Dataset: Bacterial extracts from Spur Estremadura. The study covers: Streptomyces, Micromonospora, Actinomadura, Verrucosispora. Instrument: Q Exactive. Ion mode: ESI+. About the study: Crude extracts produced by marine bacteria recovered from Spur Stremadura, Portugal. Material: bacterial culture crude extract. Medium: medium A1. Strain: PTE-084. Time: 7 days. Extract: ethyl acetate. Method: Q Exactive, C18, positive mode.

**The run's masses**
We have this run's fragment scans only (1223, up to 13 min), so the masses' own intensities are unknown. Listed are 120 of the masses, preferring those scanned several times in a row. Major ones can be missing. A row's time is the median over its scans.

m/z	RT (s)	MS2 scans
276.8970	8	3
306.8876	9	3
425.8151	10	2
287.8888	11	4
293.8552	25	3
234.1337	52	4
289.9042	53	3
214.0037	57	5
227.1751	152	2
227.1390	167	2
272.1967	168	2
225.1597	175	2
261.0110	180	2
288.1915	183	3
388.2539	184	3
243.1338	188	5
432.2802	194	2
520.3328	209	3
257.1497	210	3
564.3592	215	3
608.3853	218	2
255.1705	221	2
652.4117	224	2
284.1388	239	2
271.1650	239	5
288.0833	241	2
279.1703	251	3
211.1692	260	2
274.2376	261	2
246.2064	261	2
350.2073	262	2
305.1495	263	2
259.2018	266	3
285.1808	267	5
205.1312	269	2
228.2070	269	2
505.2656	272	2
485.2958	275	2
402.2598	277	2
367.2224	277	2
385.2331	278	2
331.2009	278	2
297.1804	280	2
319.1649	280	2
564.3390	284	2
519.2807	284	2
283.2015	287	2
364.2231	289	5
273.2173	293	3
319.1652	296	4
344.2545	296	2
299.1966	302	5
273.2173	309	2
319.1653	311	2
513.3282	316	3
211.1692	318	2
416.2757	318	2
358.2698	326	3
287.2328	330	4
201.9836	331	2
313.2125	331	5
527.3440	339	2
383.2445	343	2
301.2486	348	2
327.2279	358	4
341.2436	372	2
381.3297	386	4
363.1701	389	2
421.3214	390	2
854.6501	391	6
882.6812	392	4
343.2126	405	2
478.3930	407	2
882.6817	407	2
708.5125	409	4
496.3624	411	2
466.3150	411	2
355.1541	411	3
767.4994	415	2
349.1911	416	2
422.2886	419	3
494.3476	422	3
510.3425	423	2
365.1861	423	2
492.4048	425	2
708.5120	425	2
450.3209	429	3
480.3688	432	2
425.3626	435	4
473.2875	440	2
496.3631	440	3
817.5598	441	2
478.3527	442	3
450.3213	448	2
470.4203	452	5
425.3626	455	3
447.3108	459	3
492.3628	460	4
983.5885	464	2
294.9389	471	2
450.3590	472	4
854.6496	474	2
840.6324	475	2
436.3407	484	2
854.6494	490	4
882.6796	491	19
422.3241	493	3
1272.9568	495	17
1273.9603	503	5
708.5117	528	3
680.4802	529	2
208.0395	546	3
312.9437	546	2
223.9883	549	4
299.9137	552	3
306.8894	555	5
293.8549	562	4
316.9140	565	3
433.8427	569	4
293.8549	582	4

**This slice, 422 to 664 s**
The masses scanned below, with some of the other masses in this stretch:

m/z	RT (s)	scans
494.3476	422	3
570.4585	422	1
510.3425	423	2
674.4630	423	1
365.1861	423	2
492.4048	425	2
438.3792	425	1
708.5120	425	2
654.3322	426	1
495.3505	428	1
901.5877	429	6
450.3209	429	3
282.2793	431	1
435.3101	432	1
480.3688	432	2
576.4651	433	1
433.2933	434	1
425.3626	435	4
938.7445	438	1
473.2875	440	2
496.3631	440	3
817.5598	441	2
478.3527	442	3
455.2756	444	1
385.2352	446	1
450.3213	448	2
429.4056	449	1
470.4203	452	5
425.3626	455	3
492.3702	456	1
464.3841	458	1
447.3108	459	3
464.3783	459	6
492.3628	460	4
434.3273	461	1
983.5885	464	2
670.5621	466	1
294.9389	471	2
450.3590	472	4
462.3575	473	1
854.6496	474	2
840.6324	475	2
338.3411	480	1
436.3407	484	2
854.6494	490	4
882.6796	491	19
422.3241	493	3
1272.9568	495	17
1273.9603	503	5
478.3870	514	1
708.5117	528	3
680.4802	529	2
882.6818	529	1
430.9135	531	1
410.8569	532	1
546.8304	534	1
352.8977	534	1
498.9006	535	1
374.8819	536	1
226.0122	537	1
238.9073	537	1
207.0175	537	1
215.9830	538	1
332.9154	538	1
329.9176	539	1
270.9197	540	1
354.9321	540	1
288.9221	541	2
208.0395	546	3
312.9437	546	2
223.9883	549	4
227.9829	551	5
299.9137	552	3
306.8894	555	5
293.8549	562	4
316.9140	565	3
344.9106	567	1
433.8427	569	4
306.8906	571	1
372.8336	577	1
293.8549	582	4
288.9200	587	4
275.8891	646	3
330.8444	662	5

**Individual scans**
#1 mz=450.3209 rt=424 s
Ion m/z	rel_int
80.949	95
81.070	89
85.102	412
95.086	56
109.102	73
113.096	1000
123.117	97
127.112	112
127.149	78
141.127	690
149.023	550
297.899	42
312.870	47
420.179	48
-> C26H44NO5+; most likely C26H40O5 as [M+NH4]+. No structure assigned. Class: Benzene and substituted derivatives.
Assigned peaks:
81.070 C6H9+
85.102 C6H13+
95.086 C7H11+
109.102 C8H13+
113.096 C7H13O+
123.117 C9H15+
127.112 C8H15O+
127.149 C9H19+
141.127 C9H17O+
149.023 C8H5O3+

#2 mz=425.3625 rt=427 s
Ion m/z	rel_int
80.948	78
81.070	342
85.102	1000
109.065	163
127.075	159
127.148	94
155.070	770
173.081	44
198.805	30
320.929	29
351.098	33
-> [M+H]+ of C26H48O4, probably DINCH, CC(C)CCCCCCOC(=O)C1CCCCC1C(=O)OCCCCCCC(C)C. Class: Fatty Acyls.
Assigned peaks:
81.070 C6H9+
85.102 C6H13+ (piece *CCCC(C)C)
109.065 C7H9O+
127.075 C7H11O2+
127.148 C9H19+ (piece *CCCCCCC(C)C)
155.070 C8H11O3+
173.081 C8H13O4+
Ranked candidates for C26H48O4 [M+H]+:
DINCH, CC(C)CCCCCCOC(=O)C1CCCCC1C(=O)OCCCCCCC(C)C 0.82
dinonyl cyclohexane-1,2-dicarboxylate, CCCCCCCCCOC(=O)C1CCCCC1C(=O)OCCCCCCCCC 0.04
something else 0.14

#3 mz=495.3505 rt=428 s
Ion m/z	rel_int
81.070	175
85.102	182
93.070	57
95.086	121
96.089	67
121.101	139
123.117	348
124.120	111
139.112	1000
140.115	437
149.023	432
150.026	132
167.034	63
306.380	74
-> Ion formula C28H48NO6+; adduct and structure open. The selected precursor is its M+1 isotope peak.

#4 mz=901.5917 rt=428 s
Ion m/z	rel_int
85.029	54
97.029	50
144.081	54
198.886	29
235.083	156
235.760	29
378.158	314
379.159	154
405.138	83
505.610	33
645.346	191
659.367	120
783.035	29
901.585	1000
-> Fragments with one fitting formula: 144.081 C10H10N+, 97.029 C5H5O2+, 85.029 C4H5O2+.

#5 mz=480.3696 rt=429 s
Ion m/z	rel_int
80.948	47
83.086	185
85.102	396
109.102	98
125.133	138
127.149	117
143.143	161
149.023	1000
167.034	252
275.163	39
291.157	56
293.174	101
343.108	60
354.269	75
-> C28H50NO5+; most likely C28H46O5 as [M+NH4]+. No structure assigned. Class: Benzene and substituted derivatives.
Assigned peaks:
83.086 C6H11+
85.102 C6H13+
109.102 C8H13+
125.133 C9H17+
127.149 C9H19+
143.143 C9H19O+
149.023 C8H5O3+
167.034 C8H7O4+
293.174 C17H25O4+ loss of C11H25NO

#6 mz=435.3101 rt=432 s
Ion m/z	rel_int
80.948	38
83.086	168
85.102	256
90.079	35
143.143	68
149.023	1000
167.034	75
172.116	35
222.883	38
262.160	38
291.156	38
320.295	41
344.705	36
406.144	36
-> Ranked ion formulas (unconfirmed): C26H43O5+ 0.72. The first would be C26H42O5 as [M+H]+. If C26H43O5+: assigned product ions: 167.034 C8H7O4+, 149.023 C8H5O3+, 143.143 C9H19O+, 85.102 C6H13+, 83.086 C6H11+.

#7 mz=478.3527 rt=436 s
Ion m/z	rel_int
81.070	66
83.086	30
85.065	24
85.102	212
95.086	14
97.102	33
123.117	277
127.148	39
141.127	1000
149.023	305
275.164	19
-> Tentative composition C28H48NO5+.
Assigned peaks:
81.070 C6H9+
85.102 C6H13+
123.117 C9H15+
141.127 C9H17O+
149.023 C8H5O3+

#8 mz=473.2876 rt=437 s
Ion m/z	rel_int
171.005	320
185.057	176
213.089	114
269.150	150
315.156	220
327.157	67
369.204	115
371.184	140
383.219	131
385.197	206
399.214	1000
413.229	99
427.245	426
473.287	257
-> Tentative composition C26H42NaO6+.
Assigned peaks:
185.057 C10H10NaO2+
213.089 C12H14NaO2+
327.157 C18H24NaO4+ loss of C8H18O2
369.204 C21H30NaO4+ loss of C5H12O2
371.184 C20H28NaO5+ loss of C6H14O
383.219 C22H32NaO4+ loss of C4H10O2
399.214 C22H32NaO5+ loss of C4H10O
413.229 C23H34NaO5+ loss of C3H8O
427.245 C24H36NaO5+ loss of C2H6O
473.287 C26H42NaO6+ (precursor)

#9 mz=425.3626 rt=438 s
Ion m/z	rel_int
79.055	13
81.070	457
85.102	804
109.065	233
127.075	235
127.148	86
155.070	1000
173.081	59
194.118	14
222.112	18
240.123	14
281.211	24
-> [M+H]+ of C26H48O4, probably DINCH, CC(C)CCCCCCOC(=O)C1CCCCC1C(=O)OCCCCCCC(C)C. Class: Fatty Acyls.
Assigned peaks:
81.070 C6H9+
85.102 C6H13+ (piece *CCCC(C)C)
109.065 C7H9O+
127.075 C7H11O2+
127.148 C9H19+ (piece *CCCCCCC(C)C)
155.070 C8H11O3+
173.081 C8H13O4+
Ranked candidates for C26H48O4 [M+H]+:
DINCH, CC(C)CCCCCCOC(=O)C1CCCCC1C(=O)OCCCCCCC(C)C 0.82
dinonyl cyclohexane-1,2-dicarboxylate, CCCCCCCCCOC(=O)C1CCCCC1C(=O)OCCCCCCCCC 0.04
something else 0.14

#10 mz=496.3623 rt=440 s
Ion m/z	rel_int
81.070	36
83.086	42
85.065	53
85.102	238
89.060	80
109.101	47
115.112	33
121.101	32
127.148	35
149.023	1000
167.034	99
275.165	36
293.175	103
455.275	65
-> Tentative composition C28H50NO6+. This scan alone may not settle the call.
Assigned peaks:
83.086 C6H11+
85.065 C5H9O+
85.102 C6H13+
109.101 C8H13+
149.023 C8H5O3+
167.034 C8H7O4+
293.175 C17H25O4+

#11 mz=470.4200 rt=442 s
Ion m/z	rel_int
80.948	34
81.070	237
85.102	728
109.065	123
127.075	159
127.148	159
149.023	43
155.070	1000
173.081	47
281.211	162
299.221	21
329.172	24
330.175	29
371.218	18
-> C28H56NO4+; most likely C28H52O4 as [M+NH4]+. No structure assigned. Class: Fatty Acyls.
Assigned peaks:
81.070 C6H9+
85.102 C6H13+
109.065 C7H9O+
127.075 C7H11O2+
127.148 C9H19+
155.070 C8H11O3+
173.081 C8H13O4+
Ranked candidates for C28H52O4 [M+NH4]+:
CC(C)CCCCCCCCOC(=O)C1CCCCC1C(=O)OCCCCCCC(C)C 0.21
bis(8-methylnonyl) cyclohexane-1,2-dicarboxylate, CC(C)CCCCCCCOC(=O)C1CCCCC1C(=O)OCCCCCCCC(C)C 0.11
1-O-nonyl 2-O-undecyl cyclohexane-1,2-dicarboxylate, CCCCCCCCCCCOC(=O)C1CCCCC1C(=O)OCCCCCCCCC 0.05
CCCCCCCCCCCOC(=O)C1CCCCC1C(=O)OCCCCCCC(C)C 0.04
something else 0.59

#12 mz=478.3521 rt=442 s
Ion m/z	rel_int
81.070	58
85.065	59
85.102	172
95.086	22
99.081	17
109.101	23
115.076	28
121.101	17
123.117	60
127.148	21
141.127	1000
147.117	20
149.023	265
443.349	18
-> Tentative composition C28H48NO5+.
Assigned peaks:
81.070 C6H9+
85.065 C5H9O+
85.102 C6H13+
123.117 C9H15+
141.127 C9H17O+
149.023 C8H5O3+

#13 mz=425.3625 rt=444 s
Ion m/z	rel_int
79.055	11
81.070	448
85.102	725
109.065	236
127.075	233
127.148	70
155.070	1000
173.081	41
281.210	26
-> [M+H]+ of C26H48O4, probably DINCH, CC(C)CCCCCCOC(=O)C1CCCCC1C(=O)OCCCCCCC(C)C. Class: Fatty Acyls.
Assigned peaks:
81.070 C6H9+
85.102 C6H13+ (piece *CCCC(C)C)
109.065 C7H9O+
127.075 C7H11O2+
127.148 C9H19+ (piece *CCCCCCC(C)C)
155.070 C8H11O3+
173.081 C8H13O4+
Ranked candidates for C26H48O4 [M+H]+:
DINCH, CC(C)CCCCCCOC(=O)C1CCCCC1C(=O)OCCCCCCC(C)C 0.82
dinonyl cyclohexane-1,2-dicarboxylate, CCCCCCCCCOC(=O)C1CCCCC1C(=O)OCCCCCCCCC 0.04
something else 0.14

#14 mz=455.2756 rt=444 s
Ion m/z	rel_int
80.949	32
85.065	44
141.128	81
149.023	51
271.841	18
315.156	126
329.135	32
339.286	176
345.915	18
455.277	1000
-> Ion formula C26H40NaO5+; adduct and structure open. This ion alone may not settle the call.

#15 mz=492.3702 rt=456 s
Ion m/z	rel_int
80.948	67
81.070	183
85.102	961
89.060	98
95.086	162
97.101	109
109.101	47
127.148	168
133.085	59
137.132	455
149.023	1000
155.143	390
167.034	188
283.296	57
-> Fragments with one fitting formula: 137.132 C10H17+, 127.148 C9H19+, 97.101 C7H13+, 95.086 C7H11+, 89.060 C4H9O2+, 85.102 C6H13+, 81.070 C6H9+.

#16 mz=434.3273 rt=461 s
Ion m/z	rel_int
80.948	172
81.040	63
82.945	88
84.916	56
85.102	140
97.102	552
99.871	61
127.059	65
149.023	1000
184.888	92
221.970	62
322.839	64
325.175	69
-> Ranked ion formulas (unconfirmed): C26H44NO4+ 0.67. The first would be C26H43NO4 as [M+H]+. If C26H44NO4+: peaks explained: 149.023 C8H5O3+, 97.102 C7H13+, 85.102 C6H13+.

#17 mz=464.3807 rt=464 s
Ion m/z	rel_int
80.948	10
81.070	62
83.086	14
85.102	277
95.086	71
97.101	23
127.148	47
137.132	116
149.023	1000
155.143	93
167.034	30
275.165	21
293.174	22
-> Fragments with one fitting formula: 137.132 C10H17+, 95.086 C7H11+, 85.102 C6H13+, 81.070 C6H9+.

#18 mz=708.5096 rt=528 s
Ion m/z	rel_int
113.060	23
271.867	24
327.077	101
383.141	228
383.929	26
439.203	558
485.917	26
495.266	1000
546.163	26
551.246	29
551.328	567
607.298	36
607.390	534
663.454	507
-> Losses from the precursor: C2H7N to 663.454. Ranked ion formulas (unconfirmed): C37H76NO7P2+ 0.59. The first would be C37H75NO7P2 as [M+H]+. If C37H76NO7P2+: fragment formulas: 663.454 C35H69O7P2+, 607.390 C31H61O7P2+, 551.328 C27H53O7P2+, 495.266 C23H45O7P2+, 439.203 C19H37O7P2+.

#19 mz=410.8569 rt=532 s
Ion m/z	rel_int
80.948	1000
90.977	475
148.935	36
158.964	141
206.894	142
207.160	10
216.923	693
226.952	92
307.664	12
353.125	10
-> Reads as inorganic or metal-containing ion.

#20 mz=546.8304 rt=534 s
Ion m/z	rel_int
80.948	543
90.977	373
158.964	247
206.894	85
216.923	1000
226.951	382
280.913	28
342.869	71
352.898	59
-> Reads as inorganic or metal-containing ion.

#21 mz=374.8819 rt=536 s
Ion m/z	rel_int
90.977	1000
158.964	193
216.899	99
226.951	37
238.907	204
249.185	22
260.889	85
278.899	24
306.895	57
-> Reads as inorganic or metal-containing ion.

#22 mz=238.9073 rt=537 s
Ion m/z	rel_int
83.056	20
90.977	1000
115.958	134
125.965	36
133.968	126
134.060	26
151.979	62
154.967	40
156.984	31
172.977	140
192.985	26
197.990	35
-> Reads as inorganic or metal-containing ion.

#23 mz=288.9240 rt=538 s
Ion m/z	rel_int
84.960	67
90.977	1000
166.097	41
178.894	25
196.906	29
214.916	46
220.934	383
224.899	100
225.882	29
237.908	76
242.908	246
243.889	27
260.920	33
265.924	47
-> Reads as inorganic or metal-containing ion.

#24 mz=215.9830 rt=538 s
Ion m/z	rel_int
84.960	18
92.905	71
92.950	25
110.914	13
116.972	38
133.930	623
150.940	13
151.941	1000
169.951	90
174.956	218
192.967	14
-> Reads as inorganic or metal-containing ion.

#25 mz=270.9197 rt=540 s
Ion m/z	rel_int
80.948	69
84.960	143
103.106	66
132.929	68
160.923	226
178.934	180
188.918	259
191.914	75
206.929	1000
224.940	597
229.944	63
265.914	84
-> Reads as inorganic or metal-containing ion.

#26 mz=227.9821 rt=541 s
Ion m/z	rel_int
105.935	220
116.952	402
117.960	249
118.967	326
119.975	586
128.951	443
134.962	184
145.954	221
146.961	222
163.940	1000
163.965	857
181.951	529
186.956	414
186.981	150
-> Reads as inorganic or metal-containing ion.

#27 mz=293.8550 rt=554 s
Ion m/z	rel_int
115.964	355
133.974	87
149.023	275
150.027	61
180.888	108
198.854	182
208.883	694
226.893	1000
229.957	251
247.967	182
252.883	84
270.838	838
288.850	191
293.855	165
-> Reads as inorganic or metal-containing ion.

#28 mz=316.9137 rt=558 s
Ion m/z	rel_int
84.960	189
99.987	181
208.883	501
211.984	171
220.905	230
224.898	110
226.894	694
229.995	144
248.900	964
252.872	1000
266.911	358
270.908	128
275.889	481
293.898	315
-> Reads as inorganic or metal-containing ion.

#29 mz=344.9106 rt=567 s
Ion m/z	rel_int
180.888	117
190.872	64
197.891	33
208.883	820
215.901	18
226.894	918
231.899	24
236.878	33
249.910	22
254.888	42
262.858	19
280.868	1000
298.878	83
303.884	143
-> Reads as inorganic or metal-containing ion.

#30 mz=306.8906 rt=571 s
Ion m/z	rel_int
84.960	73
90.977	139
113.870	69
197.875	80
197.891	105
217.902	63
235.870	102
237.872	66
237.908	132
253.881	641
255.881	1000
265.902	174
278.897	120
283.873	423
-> Reads as inorganic or metal-containing ion.

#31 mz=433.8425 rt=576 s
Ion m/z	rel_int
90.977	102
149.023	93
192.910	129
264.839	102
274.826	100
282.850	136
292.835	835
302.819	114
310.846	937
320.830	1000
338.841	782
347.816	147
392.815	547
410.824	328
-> Reads as inorganic or metal-containing ion.

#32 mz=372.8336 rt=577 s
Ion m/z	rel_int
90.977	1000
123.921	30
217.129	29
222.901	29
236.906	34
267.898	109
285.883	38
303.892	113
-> Reads as inorganic or metal-containing ion.

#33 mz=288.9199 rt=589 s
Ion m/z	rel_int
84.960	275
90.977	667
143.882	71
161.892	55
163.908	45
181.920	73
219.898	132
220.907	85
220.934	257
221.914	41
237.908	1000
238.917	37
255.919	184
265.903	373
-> Reads as inorganic or metal-containing ion.

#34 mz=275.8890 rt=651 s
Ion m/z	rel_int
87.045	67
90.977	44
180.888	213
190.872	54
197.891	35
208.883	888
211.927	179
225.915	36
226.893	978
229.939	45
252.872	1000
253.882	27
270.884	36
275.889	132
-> Reads as inorganic or metal-containing ion.

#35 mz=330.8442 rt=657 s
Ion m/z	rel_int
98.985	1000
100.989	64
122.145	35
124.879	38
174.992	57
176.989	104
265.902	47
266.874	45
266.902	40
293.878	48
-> Reads as inorganic or metal-containing ion.

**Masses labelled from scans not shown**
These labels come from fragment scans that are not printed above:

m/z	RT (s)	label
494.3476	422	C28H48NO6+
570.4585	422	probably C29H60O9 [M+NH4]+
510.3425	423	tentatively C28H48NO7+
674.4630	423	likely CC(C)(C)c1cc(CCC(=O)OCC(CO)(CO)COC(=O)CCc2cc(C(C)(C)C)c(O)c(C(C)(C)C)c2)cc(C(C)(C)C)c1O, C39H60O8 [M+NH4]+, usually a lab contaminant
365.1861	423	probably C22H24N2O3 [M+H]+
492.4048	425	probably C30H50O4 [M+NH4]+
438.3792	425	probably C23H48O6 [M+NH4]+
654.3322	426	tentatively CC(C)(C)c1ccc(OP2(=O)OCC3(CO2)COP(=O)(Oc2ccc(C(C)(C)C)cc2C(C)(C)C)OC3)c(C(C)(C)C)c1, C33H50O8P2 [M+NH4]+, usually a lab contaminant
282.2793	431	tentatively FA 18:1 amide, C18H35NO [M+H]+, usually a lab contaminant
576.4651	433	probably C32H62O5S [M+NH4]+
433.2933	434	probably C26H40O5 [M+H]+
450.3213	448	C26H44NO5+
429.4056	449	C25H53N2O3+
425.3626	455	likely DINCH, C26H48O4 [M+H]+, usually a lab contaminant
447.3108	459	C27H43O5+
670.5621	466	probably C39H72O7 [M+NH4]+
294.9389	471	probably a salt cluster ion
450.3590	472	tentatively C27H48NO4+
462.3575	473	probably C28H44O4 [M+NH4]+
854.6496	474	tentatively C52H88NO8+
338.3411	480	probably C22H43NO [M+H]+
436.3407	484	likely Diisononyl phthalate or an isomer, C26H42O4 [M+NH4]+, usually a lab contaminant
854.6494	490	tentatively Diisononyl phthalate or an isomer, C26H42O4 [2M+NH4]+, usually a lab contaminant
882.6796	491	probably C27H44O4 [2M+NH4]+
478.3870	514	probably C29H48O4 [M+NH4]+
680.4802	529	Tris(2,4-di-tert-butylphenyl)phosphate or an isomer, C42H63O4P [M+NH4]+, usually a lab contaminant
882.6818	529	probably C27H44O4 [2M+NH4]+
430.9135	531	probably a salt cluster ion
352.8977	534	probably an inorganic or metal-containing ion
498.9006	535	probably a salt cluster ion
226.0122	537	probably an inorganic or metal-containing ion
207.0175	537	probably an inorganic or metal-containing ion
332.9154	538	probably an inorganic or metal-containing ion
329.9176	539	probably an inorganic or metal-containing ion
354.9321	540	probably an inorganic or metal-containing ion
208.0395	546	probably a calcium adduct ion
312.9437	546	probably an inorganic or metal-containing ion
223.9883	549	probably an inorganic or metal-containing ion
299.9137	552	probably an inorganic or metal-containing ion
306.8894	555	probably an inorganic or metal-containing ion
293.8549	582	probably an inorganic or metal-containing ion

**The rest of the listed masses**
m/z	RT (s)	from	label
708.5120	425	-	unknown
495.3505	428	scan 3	perhaps an isotope peak of C28H48NO6+
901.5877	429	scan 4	unknown
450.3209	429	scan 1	probably C26H40O5 [M+NH4]+
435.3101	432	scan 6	unknown
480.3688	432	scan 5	probably C28H46O5 [M+NH4]+
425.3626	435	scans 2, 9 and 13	likely DINCH, C26H48O4 [M+H]+, usually a lab contaminant
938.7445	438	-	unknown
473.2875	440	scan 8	tentatively C26H42NaO6+
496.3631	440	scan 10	tentatively C28H50NO6+
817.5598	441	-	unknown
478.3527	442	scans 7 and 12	tentatively C28H48NO5+
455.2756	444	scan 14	probably C26H40NaO5+
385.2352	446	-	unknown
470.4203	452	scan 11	probably C28H52O4 [M+NH4]+
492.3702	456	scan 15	unknown
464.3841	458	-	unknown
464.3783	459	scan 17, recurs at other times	unknown (perhaps background, or a peak's tail)
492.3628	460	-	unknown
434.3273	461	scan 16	unknown
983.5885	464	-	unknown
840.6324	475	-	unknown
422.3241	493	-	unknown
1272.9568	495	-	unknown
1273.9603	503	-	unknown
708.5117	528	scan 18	unknown
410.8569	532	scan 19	probably an inorganic or metal-containing ion
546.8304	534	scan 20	probably an inorganic or metal-containing ion
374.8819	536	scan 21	probably an inorganic or metal-containing ion
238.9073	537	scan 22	probably an inorganic or metal-containing ion
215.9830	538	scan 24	probably an inorganic or metal-containing ion
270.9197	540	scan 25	probably an inorganic or metal-containing ion
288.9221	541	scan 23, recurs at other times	probably an inorganic or metal-containing ion (perhaps background, or a peak's tail)
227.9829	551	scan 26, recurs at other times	probably an inorganic or metal-containing ion (perhaps background, or a peak's tail)
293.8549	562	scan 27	probably an inorganic or metal-containing ion
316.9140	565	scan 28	probably an inorganic or metal-containing ion
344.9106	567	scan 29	probably an inorganic or metal-containing ion
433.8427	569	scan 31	probably an inorganic or metal-containing ion
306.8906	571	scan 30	probably an inorganic or metal-containing ion
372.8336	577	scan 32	probably an inorganic or metal-containing ion
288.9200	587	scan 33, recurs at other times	probably an inorganic or metal-containing ion (perhaps background, or a peak's tail)
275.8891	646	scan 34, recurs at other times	probably an inorganic or metal-containing ion (perhaps background, or a peak's tail)
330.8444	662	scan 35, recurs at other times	probably an inorganic or metal-containing ion (perhaps background, or a peak's tail)